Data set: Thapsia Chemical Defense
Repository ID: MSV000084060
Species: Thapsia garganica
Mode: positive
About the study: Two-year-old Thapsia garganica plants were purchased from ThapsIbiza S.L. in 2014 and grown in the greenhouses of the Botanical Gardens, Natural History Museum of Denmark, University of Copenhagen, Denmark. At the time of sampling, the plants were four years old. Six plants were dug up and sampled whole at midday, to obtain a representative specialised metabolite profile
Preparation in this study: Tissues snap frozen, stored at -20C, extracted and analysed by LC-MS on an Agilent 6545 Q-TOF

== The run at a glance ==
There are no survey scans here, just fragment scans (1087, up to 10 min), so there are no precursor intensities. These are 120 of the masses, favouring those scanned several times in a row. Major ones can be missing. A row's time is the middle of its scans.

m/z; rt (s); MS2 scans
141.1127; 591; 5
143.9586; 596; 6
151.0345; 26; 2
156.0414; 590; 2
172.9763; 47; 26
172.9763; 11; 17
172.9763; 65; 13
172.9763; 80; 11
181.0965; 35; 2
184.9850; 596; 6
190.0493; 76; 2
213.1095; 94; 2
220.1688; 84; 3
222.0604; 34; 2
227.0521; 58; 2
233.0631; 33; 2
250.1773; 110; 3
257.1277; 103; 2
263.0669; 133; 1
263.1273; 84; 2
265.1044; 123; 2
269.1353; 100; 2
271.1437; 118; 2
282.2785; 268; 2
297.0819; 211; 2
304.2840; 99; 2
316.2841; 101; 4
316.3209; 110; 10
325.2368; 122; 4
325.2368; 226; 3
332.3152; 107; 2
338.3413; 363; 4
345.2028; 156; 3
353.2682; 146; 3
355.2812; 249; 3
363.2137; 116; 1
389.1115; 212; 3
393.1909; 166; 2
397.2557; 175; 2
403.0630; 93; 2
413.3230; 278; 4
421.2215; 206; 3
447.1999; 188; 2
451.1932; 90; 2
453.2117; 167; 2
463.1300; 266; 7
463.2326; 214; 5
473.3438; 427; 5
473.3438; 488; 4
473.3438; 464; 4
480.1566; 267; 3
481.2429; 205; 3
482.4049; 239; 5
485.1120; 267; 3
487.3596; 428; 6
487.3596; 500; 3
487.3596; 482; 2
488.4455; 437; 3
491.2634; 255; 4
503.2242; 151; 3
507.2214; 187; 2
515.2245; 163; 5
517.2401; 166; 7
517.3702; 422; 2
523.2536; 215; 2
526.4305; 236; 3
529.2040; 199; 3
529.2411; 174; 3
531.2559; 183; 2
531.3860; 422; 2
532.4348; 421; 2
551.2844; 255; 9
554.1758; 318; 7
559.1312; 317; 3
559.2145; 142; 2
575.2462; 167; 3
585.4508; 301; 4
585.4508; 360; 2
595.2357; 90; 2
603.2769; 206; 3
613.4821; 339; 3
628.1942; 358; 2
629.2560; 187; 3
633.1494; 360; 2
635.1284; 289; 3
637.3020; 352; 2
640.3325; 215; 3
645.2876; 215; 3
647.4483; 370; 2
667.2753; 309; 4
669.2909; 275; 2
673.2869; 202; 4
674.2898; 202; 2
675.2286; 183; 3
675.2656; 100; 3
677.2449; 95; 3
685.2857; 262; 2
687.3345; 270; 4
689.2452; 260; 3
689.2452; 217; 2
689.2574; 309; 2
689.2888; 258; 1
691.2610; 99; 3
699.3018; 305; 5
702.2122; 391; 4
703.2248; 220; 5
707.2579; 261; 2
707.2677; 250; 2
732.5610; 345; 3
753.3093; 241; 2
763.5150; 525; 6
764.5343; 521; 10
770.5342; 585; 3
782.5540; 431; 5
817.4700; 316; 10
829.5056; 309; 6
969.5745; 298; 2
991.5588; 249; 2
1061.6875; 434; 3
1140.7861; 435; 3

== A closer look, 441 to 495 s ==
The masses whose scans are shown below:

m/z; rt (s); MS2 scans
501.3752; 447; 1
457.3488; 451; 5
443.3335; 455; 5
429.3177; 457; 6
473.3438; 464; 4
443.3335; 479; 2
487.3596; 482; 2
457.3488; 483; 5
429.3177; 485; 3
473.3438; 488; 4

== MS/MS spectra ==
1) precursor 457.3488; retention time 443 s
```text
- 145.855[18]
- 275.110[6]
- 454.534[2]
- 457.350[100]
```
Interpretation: Tentative composition C24H50NaO6+. A better scan would help confirm this.

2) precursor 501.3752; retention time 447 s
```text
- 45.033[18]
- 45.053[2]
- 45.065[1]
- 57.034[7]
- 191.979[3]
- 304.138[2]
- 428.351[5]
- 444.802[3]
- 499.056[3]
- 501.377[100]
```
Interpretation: [M+Na]+ of C26H54O7; a weak lead is 3,6,9,12,15,18-Hexaoxadotriacontan-1-ol, CCCCCCCCCCCCCCOCCOCCOCCOCCOCCOCCO or something close to it. A better scan would help confirm this. (p = 0.60).
Fragment ions:
- 501.377 precursor
- 57.034 C3H5O+
- 45.033 C2H5O+

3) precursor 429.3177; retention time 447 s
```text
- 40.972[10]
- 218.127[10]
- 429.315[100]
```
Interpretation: Tentative composition C22H46NaO6+. A better scan would help confirm this.

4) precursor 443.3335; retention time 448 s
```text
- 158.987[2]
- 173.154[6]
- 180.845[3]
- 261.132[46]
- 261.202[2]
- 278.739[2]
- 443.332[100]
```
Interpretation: Tentative composition C23H48NaO6+. A better scan would help confirm this.

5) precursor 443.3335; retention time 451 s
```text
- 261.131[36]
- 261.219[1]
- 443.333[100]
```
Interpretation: C23H48NaO6+; most likely C23H48O6 as [M+Na]+. No structure assigned. (p = 0.78). Class: Organooxygen compounds.
Fragment ions:
- 443.333 precursor
- 261.131 C10H22NaO6+
Candidates for C23H48O6 [M+Na]+, with the chance of each:
- CCCCCCCCCCCC(C)OCCOCCOCCOCCOCCO (in silico) 7%
- 2-[2-[2-[2-(2-tridecoxyethoxy)ethoxy]ethoxy]ethoxy]ethanol, CCCCCCCCCCCCCOCCOCCOCCOCCOCCO 7%
- CCCCCCCCCC(CCC)OCCOCCOCCOCCOCCO 4%
- not listed 82%

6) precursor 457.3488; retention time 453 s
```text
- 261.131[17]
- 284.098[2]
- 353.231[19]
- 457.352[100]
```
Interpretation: Ion formula C24H50NaO6+; adduct and structure open. A better scan would help confirm this.

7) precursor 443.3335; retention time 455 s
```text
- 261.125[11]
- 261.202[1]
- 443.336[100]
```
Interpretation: Tentative composition C23H48NaO6+. A better scan would help confirm this.

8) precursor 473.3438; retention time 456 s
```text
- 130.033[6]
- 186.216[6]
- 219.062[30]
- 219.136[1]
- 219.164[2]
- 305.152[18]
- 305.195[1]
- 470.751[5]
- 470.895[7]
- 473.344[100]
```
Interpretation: Tentative composition C24H50NaO7+.

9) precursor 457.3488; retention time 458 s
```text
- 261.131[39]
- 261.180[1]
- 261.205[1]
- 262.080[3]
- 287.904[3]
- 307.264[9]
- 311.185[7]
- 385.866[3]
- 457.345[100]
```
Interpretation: Tentative composition C24H50NaO6+. (p = 0.51).
Fragment ions:
- 457.345 precursor
- 261.131 C10H22NaO6+
Candidates for C24H50O6 [M+Na]+, with the chance of each:
- CCCCCCCCCCCCCCOCCOCCOCCOCCOCCO 28%
- not listed 72%

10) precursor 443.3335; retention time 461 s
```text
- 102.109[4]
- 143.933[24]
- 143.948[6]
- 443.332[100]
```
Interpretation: Tentative composition C23H48NaO6+. A better scan would help confirm this.

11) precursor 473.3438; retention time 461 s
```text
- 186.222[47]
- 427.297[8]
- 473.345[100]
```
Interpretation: Tentative composition C24H50NaO7+. A better scan would help confirm this.

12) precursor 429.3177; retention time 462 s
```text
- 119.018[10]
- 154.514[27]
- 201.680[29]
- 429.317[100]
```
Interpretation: Ion formula C22H46NaO6+; adduct and structure open. A better scan would help confirm this.

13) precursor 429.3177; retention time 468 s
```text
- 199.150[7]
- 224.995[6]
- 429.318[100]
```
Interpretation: Tentative composition C22H46NaO6+. A better scan would help confirm this.

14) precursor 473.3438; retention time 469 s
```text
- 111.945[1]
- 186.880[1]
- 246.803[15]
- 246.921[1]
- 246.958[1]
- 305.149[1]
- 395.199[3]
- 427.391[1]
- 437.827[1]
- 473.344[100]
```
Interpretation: Tentative composition C24H50NaO7+. A better scan would help confirm this.

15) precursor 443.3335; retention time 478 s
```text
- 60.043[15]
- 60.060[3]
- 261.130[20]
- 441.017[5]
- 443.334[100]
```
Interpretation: Tentative composition C23H48NaO6+.

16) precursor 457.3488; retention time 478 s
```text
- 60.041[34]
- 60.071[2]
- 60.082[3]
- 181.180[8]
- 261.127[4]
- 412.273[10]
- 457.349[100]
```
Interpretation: Tentative composition C24H50NaO6+. A better scan would help confirm this.

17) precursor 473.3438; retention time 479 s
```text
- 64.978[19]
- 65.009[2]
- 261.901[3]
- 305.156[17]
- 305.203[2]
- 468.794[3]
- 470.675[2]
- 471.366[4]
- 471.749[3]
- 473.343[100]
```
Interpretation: C24H50NaO7+; most likely C24H50O7 as [M+Na]+. No structure assigned.

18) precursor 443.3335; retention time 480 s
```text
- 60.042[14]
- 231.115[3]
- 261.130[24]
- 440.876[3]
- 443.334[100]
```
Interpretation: Tentative composition C23H48NaO6+. A better scan would help confirm this. (p = 0.88).
Fragment ions:
- 443.334 precursor
- 261.130 C10H22NaO6+
Candidates for C23H48O6 [M+Na]+, with the chance of each:
- 2-[2-[2-[2-(2-tridecoxyethoxy)ethoxy]ethoxy]ethoxy]ethanol, CCCCCCCCCCCCCOCCOCCOCCOCCOCCO 14%
- CCCCCCCCC(CCCC)OCCOCCOCCOCCOCCO 7%
- CCCCCCCC(CCCCC)OCCOCCOCCOCCOCCO 5%
- CC(C)CCCCCCCCCCOCCOCCOCCOCCOCCO 4%
- CCCCCCCCCC(CCC)OCCOCCOCCOCCOCCO 3%
- not listed 67%

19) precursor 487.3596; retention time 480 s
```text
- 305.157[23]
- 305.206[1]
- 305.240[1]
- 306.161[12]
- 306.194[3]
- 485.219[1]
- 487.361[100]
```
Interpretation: Tentative composition C25H52NaO7+. (p = 0.56).
Fragment ions:
- 487.361 precursor
- 305.157 C12H26NaO7+
Candidates for C25H52O7 [M+Na]+, with the chance of each:
- CCCCCCCCCCCCCOCCOCCOCCOCCOCCOCCO 46%
- not listed 54%

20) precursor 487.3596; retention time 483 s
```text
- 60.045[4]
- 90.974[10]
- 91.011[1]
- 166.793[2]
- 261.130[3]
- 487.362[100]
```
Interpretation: Tentative composition C25H52NaO7+. A better scan would help confirm this.

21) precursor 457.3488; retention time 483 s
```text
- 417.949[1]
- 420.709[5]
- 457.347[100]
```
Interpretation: Tentative composition C24H50NaO6+. A better scan would help confirm this.

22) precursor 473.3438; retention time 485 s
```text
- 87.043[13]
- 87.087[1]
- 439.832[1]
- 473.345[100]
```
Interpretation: [M+Na]+ of C24H50O7; a weak lead is Hexaethylene glycol monododecyl ether, CCCCCCCCCCCCOCCOCCOCCOCCOCCOCCO or something close to it. (p = 0.64). Class: Organooxygen compounds. A better scan would help confirm this.
Fragment ions:
- 473.345 precursor
- 87.043 C4H7O2+

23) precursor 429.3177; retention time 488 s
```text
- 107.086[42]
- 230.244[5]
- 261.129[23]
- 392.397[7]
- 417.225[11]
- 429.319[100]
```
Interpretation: Tentative composition C22H46NaO6+. A better scan would help confirm this. (p = 0.86).
Fragment ions:
- 429.319 precursor
- 261.129 C10H22NaO6+
- 107.086 C8H11+

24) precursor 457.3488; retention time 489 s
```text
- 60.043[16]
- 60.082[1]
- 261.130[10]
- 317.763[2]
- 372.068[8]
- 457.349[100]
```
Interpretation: Tentative composition C24H50NaO6+. A better scan would help confirm this.

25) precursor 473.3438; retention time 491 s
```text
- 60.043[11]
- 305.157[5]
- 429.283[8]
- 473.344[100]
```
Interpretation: C24H50NaO7+; most likely C24H50O7 as [M+Na]+. No structure assigned. A better scan would help confirm this. (p = 0.71).
Fragment ions:
- 473.344 precursor
- 429.283 C21H42NaO7+
- 305.157 C12H26NaO7+
Candidates for C24H50O7 [M+Na]+, with the chance of each:
- Hexaethylene glycol monododecyl ether, CCCCCCCCCCCCOCCOCCOCCOCCOCCOCCO 29%
- not listed 71%

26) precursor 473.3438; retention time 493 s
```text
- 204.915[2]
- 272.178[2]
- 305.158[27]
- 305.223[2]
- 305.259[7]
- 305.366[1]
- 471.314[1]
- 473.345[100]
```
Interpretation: Tentative composition C24H50NaO7+.

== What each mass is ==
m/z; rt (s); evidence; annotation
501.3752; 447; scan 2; tentatively 3,6,9,12,15,18-Hexaoxadotriacontan-1-ol or an isomer, C26H54O7 [M+Na]+, usually a lab contaminant
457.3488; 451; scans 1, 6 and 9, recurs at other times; tentatively C24H50NaO6+ (perhaps background, or a peak's tail)
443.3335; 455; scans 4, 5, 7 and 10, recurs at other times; probably C23H48O6 [M+Na]+ (perhaps background, or a peak's tail)
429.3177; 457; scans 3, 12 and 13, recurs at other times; tentatively C22H46NaO6+ (perhaps background, or a peak's tail)
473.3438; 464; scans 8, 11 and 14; tentatively C24H50NaO7+
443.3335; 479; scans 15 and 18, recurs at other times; tentatively C23H48NaO6+ (perhaps background, or a peak's tail)
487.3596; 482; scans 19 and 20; tentatively C25H52NaO7+
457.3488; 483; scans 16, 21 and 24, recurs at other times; tentatively C24H50NaO6+ (perhaps background, or a peak's tail)
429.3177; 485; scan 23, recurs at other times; tentatively C22H46NaO6+ (perhaps background, or a peak's tail)
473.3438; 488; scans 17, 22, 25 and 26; tentatively Hexaethylene glycol monododecyl ether or an isomer, C24H50O7 [M+Na]+, usually a lab contaminant